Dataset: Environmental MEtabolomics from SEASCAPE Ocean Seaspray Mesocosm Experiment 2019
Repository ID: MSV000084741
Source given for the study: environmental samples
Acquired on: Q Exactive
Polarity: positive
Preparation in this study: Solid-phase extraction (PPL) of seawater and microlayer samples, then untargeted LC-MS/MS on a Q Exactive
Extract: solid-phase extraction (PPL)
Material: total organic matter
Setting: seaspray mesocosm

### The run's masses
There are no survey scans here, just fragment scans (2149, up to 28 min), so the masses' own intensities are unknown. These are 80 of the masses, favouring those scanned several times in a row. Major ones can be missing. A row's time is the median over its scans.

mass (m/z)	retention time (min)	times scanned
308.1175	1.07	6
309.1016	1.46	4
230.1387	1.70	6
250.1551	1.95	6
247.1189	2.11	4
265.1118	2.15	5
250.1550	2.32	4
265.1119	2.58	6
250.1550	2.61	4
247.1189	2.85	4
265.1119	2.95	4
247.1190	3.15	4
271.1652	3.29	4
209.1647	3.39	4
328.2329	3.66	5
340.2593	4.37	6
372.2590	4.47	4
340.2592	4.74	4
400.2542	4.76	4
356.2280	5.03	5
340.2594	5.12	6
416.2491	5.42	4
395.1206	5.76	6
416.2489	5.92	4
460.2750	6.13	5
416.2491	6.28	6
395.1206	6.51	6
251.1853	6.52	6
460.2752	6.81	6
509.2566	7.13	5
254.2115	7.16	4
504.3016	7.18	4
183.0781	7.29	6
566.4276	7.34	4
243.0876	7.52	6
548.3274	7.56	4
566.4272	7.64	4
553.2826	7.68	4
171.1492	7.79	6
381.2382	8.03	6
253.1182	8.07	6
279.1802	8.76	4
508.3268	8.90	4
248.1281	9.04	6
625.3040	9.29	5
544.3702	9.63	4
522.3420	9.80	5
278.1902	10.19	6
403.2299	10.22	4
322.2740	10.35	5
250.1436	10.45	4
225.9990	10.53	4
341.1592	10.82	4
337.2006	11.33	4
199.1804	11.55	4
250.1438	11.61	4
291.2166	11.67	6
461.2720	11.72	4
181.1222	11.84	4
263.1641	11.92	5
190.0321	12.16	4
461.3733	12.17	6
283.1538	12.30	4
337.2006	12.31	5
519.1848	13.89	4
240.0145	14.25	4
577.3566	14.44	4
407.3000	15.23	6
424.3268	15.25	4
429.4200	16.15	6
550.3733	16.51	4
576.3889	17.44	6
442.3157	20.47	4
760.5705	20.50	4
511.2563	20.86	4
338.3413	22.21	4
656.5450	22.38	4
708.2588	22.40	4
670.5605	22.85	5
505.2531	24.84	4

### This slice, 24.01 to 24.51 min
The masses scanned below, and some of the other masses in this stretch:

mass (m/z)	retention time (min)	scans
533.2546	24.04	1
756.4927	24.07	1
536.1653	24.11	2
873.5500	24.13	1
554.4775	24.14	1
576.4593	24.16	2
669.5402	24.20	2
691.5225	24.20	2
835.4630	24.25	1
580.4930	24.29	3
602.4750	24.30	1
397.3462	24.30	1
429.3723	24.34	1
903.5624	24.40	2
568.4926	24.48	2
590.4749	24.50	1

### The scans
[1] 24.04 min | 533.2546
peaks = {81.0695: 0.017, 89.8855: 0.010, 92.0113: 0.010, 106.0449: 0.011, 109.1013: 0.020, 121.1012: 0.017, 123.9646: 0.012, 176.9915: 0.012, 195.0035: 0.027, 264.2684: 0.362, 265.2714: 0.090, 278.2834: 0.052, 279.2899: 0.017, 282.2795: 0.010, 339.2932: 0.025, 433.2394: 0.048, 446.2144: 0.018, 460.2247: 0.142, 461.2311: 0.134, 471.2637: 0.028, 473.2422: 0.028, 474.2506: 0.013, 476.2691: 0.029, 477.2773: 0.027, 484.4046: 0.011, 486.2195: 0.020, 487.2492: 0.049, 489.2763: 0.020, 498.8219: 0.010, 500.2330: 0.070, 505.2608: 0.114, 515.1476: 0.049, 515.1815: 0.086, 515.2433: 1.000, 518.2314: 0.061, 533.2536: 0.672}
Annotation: Ion formula probably C33H33N4O3+.
Annotated peaks: m/z 460.2247 C30H28N4O+•; m/z 487.2492 C32H31N4O+ (CH2O2 lost); m/z 505.2608 C32H33N4O2+ (CO lost); m/z 515.2433 C33H31N4O2+ (H2O lost); m/z 533.2536 precursor
Structure candidates for C33H32N4O3 [M+H]+, most likely first: C=CC1=C(C)C2=NC1=CC1=NC(=CC3=C(C)C4=C(O)C5(O)C(=O)CCC6C(=C5C4=N3)NC(=C2)C6C)C(CC)=C1C (13%); none of these (87%)

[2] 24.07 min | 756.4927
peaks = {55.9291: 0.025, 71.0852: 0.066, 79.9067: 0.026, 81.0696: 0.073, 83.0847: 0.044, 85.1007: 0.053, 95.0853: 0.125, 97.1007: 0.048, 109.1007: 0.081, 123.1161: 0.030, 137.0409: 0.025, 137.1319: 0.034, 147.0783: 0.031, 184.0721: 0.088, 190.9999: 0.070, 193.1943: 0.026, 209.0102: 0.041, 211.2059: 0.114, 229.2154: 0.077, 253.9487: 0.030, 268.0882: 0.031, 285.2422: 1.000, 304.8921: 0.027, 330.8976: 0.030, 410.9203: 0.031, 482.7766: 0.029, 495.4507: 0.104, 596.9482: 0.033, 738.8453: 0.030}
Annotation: Likely the lipid SQDG 28:0 (C37H70O12S, [M+NH4]+).
Annotated peaks: m/z 71.0852 C5H11+; m/z 81.0696 C6H9+; m/z 83.0847 C6H11+; m/z 85.1007 C6H13+; m/z 95.0853 C7H11+; m/z 97.1007 C7H13+; m/z 109.1007 C8H13+; m/z 190.9999 C6H7O5S+; m/z 211.2059 C14H27O+; m/z 229.2154 C14H29O2+; m/z 285.2422 C17H33O3+

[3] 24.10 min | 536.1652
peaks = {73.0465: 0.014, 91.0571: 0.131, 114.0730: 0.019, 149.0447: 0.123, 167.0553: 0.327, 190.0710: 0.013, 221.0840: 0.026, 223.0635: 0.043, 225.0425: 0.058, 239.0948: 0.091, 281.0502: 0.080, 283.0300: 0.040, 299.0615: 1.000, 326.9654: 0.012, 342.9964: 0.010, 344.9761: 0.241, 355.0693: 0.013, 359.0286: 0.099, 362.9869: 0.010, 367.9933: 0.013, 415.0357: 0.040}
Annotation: Reads as siloxane background ion.

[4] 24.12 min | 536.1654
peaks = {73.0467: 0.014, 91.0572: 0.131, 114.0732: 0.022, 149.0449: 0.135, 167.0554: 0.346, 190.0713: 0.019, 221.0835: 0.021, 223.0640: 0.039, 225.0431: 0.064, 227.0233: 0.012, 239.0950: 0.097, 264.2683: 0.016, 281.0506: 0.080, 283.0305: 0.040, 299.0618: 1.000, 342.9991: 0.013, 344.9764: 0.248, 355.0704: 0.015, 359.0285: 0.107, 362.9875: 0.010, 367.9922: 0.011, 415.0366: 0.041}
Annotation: Reads as siloxane background ion.

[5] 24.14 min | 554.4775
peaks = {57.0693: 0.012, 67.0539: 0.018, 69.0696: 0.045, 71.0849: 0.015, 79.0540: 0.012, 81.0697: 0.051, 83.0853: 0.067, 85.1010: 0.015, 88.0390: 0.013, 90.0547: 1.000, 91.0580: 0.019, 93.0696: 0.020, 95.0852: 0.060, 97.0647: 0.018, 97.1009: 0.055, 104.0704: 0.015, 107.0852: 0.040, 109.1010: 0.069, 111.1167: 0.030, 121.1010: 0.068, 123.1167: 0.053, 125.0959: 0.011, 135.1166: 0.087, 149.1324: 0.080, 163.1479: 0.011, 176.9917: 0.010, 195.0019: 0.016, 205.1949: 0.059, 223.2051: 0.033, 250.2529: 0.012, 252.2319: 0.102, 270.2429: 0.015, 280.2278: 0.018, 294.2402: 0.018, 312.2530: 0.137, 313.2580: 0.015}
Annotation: Composition C33H64NO5+; not identified further. Class: Carboxylic acids and derivatives.
Annotated peaks: m/z 69.0696 C5H9+; m/z 81.0697 C6H9+; m/z 83.0853 C6H11+; m/z 90.0547 C3H8NO2+; m/z 95.0852 C7H11+; m/z 97.1009 C7H13+; m/z 109.1010 C8H13+; m/z 121.1010 C9H13+; m/z 123.1167 C9H15+; m/z 135.1166 C10H15+; m/z 149.1324 C11H17+; m/z 205.1949 C15H25+; m/z 252.2319 C16H30NO+; m/z 312.2530 C18H34NO3+

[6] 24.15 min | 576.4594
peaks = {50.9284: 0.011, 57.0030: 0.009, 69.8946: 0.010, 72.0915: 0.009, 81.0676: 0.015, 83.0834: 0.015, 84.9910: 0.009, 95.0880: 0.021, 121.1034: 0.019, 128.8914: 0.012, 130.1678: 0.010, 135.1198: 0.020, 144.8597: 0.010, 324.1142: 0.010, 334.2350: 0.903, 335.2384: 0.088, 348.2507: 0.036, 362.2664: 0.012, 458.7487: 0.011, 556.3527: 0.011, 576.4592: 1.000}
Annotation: Likely formula C33H63NO5 ([M+Na]+, ion C33H63NNaO5+). Class: Carboxylic acids and derivatives. A better scan would help confirm this.
Annotated peaks: m/z 334.2350 C18H33NNaO3+; m/z 348.2507 C19H35NNaO3+; m/z 576.4592 precursor
Structure candidates for C33H63NO5 [M+Na]+, most likely first: CC(C)CCCCCCCCCCCC(CC(=O)NCC(=O)O)OC(=O)CCCCCCCCCCC(C)C (15%); 2-(9-tetradecanoyloxyheptadecanoylamino)acetic acid, CCCCCCCCCCCCCC(=O)OC(CCCCCCCC)CCCCCCCC(=O)NCC(=O)O (7%); CCCCCCCCCCCCCC(=O)OC(CCCCCCCCCCCC(C)C)CC(=O)NCC(=O)O (3%); none of these (75%)

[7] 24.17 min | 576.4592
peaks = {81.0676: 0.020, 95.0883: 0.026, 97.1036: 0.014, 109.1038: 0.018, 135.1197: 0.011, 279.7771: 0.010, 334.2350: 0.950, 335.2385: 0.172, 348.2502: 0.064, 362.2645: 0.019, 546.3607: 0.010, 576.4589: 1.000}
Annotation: Likely formula C33H63NO5 ([M+Na]+, ion C33H63NNaO5+).
Annotated peaks: m/z 334.2350 C18H33NNaO3+; m/z 348.2502 C19H35NNaO3+; m/z 576.4589 precursor
Structure candidates for C33H63NO5 [M+Na]+, most likely first: Topostin B-553, CCCCCCCCCCCCCC(CC(=O)NCC(=O)O)OC(=O)CCCCCCCCCCCC(C)C (29%); NAGly 15:0/16:0, CCCCCCCCCCCCCCC(=O)OC(CCCCCCCC)CCCCCCC(=O)NCC(=O)O (26%); CC(C)CCCCCCCCCCCC(=O)OC(CCCCCCCCCCC(C)C)CC(=O)NCC(=O)O (8%); CC(C)CCCCCCCCCCCC(CC(=O)NCC(=O)O)OC(=O)CCCCCCCCCCC(C)C (5%); none of these (32%)

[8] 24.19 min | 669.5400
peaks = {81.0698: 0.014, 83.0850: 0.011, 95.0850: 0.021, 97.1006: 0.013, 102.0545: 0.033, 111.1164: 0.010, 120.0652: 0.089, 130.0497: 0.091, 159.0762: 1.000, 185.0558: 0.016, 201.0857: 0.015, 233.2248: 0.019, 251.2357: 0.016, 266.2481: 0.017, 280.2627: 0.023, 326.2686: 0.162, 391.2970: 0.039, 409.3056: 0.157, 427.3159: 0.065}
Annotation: Likely formula C38H72N2O7 ([M+H]+, ion C38H73N2O7+).
Annotated peaks: m/z 120.0652 C4H10NO3+; m/z 130.0497 C5H8NO3+; m/z 159.0762 C6H11N2O3+; m/z 326.2686 C19H36NO3+; m/z 409.3056 C23H41N2O4+; m/z 427.3159 C23H43N2O5+

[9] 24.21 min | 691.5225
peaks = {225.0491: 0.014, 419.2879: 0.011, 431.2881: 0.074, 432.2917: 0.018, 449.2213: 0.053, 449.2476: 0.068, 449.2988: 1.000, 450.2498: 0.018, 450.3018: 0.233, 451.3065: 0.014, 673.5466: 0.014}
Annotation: Appears at about the same time as scan 8, and the two masses fit one molecule, C38H72N2O7, as [M+H]+ there and [M+Na]+ here. That would make the ion C38H72N2NaO7+.
Annotated peaks: m/z 431.2881 C23H40N2NaO4+; m/z 449.2988 C23H42N2NaO5+
Structure candidates for C38H72N2O7 [M+Na]+, most likely first: CC(C)CCCCCCCCCCCC(=O)OC(CCCCCCCCCCCC(C)C)CC(=O)NCCC(=O)NC(CO)C(=O)O (10%); COC(=O)C(CO)NC(=O)CNC(=O)CC(CCCCCCCCCCCC(C)C)OC(=O)CCCCCCCCCCCC(C)C (in silico) (10%); CC(C)CCCCCCCCCCCC(=O)OC(CCCCCCCCCCCC(C)C)CC(=O)NCC(=O)NC(C(=O)O)C(C)O (4%); CC(C)CCCCCCCCCCCCC(CC(=O)NCC(=O)NC(CO)C(=O)O)OC(=O)CCCCCCCCCCCC(C)C (in silico) (3%); none of these (73%)

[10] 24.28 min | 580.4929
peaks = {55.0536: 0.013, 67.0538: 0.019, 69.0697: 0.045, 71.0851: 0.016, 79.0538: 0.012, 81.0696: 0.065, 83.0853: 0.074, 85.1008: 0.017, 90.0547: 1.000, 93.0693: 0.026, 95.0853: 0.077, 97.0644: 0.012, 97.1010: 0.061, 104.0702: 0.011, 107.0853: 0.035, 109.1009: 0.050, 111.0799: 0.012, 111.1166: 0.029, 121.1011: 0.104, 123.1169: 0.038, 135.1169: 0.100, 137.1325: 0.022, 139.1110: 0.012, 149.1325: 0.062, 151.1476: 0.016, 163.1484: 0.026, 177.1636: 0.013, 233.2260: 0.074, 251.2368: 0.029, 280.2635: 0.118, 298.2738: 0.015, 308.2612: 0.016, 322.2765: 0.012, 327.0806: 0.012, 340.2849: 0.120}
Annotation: Composition C35H66NO5+; not identified further.
Annotated peaks: m/z 69.0697 C5H9+; m/z 81.0696 C6H9+; m/z 83.0853 C6H11+; m/z 90.0547 C3H8NO2+; m/z 95.0853 C7H11+; m/z 97.1010 C7H13+; m/z 109.1009 C8H13+; m/z 121.1011 C9H13+; m/z 135.1169 C10H15+; m/z 149.1325 C11H17+; m/z 233.2260 C17H29+; m/z 280.2635 C18H34NO+; m/z 340.2849 C20H38NO3+

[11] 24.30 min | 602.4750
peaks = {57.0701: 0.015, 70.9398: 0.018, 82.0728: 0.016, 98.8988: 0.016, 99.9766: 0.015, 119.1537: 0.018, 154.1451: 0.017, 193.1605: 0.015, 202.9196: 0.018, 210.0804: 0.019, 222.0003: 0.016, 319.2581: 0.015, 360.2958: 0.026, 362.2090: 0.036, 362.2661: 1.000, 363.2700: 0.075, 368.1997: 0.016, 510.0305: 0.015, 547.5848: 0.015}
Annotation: Ion formula probably C35H65NNaO5+. A better scan would help confirm this.
Annotated peaks: m/z 362.2661 C20H37NNaO3+
Structure candidates for C35H65NO5 [M+Na]+, most likely first: COC(=O)CNC(=O)CC(CCCCCCCCCCCC(C)C)OC(=O)CCC=CCCCCCCCC(C)C (25%); none of these (75%)

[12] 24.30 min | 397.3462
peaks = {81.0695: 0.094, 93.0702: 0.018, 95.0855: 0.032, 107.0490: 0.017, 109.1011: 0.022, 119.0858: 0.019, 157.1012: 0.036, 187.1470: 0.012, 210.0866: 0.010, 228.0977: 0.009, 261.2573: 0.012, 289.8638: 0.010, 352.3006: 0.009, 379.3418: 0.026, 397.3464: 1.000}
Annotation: Composition C28H45O+; not identified further.
Annotated peaks: m/z 81.0695 C6H9+; m/z 93.0702 C7H9+; m/z 95.0855 C7H11+; m/z 107.0490 C7H7O+; m/z 109.1011 C8H13+; m/z 119.0858 C9H11+; m/z 157.1012 C12H13+; m/z 187.1470 C14H19+; m/z 261.2573 C19H33+; m/z 397.3464 precursor
Structure candidates, most likely first: C=C1C(=CC=C2CCCC3(C)C2CCC3C(C)CCC(C)C(C)C)CC(O)CC1O as [M+H-H2O]+ (8%); campesta-3,5-dien-7-one, CC(C)C(C)CCC(C)C1CCC2C3C(=O)C=C4C=CCCC4(C)C3CCC12C as [M+H]+ (5%); C=C1CCC(=CC=C2CCCC3(C)C2CCC3C(C)CCCC(C)C)C(=C)C1O as [M+H]+ (4%); C=C1CC(=C)C(O)CC1=CC=C1CCCC2(C)C1CCC2C(C)CCCC(C)C as [M+H]+ (4%); C=C1C=CC(O)CC1=CC=C1CCCC2(C)C1CCC2C(C)CCC(C)C(C)C as [M+H]+ (in silico) (4%); none of these (75%)

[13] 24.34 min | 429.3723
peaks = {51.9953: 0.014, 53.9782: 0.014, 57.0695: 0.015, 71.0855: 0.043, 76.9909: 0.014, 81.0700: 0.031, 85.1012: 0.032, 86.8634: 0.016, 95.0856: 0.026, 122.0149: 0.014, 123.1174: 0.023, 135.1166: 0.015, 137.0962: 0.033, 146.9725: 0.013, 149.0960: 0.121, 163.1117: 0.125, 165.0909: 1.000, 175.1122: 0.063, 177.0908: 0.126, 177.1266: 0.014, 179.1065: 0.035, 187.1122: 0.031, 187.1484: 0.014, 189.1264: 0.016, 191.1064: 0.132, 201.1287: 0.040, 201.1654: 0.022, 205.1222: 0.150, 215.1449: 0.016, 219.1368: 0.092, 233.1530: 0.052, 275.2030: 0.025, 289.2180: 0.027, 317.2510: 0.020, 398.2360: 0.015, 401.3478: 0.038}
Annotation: Likely formula C29H48O2 ([M+H]+, ion C29H49O2+).
Annotated peaks: m/z 71.0855 C5H11+; m/z 149.0960 C10H13O+; m/z 163.1117 C11H15O+; m/z 165.0909 C10H13O2+; m/z 175.1122 C12H15O+; m/z 177.0908 C11H13O2+; m/z 191.1064 C12H15O2+; m/z 205.1222 C13H17O2+; m/z 219.1368 C14H19O2+; m/z 233.1530 C15H21O2+

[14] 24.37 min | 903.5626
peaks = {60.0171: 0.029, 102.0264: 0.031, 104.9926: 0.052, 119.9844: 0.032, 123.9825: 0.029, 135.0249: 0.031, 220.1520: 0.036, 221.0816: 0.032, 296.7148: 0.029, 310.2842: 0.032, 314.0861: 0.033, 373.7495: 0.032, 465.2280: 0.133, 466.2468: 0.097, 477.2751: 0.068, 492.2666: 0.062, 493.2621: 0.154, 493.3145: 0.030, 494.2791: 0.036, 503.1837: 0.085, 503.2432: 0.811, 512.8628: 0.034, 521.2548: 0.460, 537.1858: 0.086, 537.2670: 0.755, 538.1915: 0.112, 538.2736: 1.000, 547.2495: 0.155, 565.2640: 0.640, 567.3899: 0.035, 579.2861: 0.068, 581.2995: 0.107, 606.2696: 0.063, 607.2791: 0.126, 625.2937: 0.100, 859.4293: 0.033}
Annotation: Ion formula probably C55H75N4O7+.
Annotated peaks: m/z 466.2468 C30H32N3O2+; m/z 477.2751 C29H37N2O4+; m/z 492.2666 C37H34N+; m/z 493.2621 C36H33N2+; m/z 503.1837 C33H27O5+; m/z 537.2670 C38H35NO2+•; m/z 538.2736 C38H36NO2+; m/z 565.2640 C30H37N4O7+; m/z 579.2861 C36H39N2O5+; m/z 581.2995 C36H41N2O5+; m/z 607.2791 C37H39N2O6+
Structure candidates for C55H74N4O7 [M+H]+, most likely first: C=Cc1c(C)c2cc3nc(c4c5nc(cc6[nH]c(cc1[nH]2)c(C)c6CC)C(C)=C5C(=O)OC4(O)C(=O)OC)C(CCC(=O)OCC=C(C)CCCC(C)CCCC(C)CCCC(C)C)C3C (11%); none of these (89%)

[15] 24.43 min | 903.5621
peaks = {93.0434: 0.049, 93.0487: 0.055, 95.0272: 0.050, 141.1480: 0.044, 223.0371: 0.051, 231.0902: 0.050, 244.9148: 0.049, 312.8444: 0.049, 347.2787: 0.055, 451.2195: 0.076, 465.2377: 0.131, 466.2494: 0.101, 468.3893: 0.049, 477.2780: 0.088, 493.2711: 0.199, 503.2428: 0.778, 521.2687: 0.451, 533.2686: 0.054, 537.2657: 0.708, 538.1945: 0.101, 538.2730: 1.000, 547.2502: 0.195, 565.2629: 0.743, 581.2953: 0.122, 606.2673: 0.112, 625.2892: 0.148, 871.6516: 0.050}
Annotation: Ion formula probably C55H75N4O7+.
Annotated peaks: m/z 347.2787 C19H39O5+; m/z 451.2195 C21H31N4O7+; m/z 465.2377 C27H33N2O5+; m/z 466.2494 C30H32N3O2+; m/z 477.2780 C34H37O2+; m/z 493.2711 C32H35N3O2+•; m/z 521.2687 C35H37O4+; m/z 533.2686 C36H37O4+; m/z 537.2657 C38H35NO2+•; m/z 538.2730 C38H36NO2+; m/z 565.2629 C30H37N4O7+; m/z 581.2953 C31H41N4O7+; m/z 625.2892 C37H41N2O7+
Structure candidates for C55H74N4O7 [M+H]+, most likely first: C=Cc1c(C)c2cc3nc(c4c5nc(cc6[nH]c(cc1[nH]2)c(C)c6CC)C(C)=C5C(=O)OC4(O)C(=O)OC)C(CCC(=O)OCC=C(C)CCCC(C)CCCC(C)CCCC(C)C)C3C (11%); none of these (89%)

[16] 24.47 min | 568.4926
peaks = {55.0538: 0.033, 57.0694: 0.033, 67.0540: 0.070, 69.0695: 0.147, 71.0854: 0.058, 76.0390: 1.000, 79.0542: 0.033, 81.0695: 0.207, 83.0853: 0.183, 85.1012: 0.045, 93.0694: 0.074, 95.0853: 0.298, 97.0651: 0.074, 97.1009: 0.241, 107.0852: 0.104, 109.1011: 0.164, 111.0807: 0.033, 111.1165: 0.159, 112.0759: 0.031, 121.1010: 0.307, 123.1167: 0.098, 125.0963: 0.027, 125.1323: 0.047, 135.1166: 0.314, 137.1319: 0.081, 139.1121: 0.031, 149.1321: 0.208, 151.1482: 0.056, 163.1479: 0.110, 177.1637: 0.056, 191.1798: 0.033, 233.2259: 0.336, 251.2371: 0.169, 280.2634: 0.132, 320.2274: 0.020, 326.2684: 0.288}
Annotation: Composition C34H66NO5+; not identified further.
Annotated peaks: m/z 67.0540 C5H7+; m/z 69.0695 C5H9+; m/z 71.0854 C5H11+; m/z 76.0390 C2H6NO2+; m/z 81.0695 C6H9+; m/z 83.0853 C6H11+; m/z 85.1012 C6H13+; m/z 93.0694 C7H9+; m/z 95.0853 C7H11+; m/z 97.0651 C6H9O+; m/z 97.1009 C7H13+; m/z 107.0852 C8H11+; m/z 109.1011 C8H13+; m/z 111.1165 C8H15+; m/z 121.1010 C9H13+; m/z 123.1167 C9H15+; m/z 125.1323 C9H17+; m/z 135.1166 C10H15+; m/z 137.1319 C10H17+; m/z 149.1321 C11H17+; m/z 151.1482 C11H19+; m/z 163.1479 C12H19+; m/z 177.1637 C13H21+; m/z 233.2259 C17H29+; m/z 251.2371 C17H31O+; m/z 280.2634 C18H34NO+; m/z 326.2684 C19H36NO3+

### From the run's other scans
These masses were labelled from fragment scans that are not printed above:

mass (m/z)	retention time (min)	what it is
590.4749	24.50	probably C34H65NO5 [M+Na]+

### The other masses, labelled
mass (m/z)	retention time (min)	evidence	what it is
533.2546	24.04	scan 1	tentatively C33H33N4O3+
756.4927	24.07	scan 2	likely SQDG 28:0, C37H70O12S [M+NH4]+
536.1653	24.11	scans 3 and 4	probably a siloxane background ion
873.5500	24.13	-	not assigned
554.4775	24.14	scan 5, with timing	probably [M+H]+ of the molecule that gives 576.4593 (C33H63NO5)
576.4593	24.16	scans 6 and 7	probably C33H63NO5 [M+Na]+
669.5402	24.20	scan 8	probably C38H72N2O7 [M+H]+
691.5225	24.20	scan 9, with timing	probably [M+Na]+ of the molecule that gives 669.5402 (C38H72N2O7)
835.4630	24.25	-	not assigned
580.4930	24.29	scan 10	C35H66NO5+
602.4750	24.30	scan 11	tentatively C35H65NNaO5+
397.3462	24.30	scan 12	C28H45O+
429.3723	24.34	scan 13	probably C29H48O2 [M+H]+
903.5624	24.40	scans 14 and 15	tentatively C55H75N4O7+
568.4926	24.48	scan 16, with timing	probably [M+H]+ of the molecule that gives 590.4749 (C34H65NO5)

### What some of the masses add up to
- At 24.16 min, 2 masses probably come from one molecule, C33H63NO5: 576.4593 [M+Na]+ and 554.4775 [M+H]+.
- At 24.20 min, 2 masses probably come from one molecule, C38H72N2O7: 669.5402 [M+H]+ and 691.5225 [M+Na]+.
- At 24.50 min, 2 masses probably come from one molecule, C34H65NO5: 590.4749 [M+Na]+ and 568.4926 [M+H]+.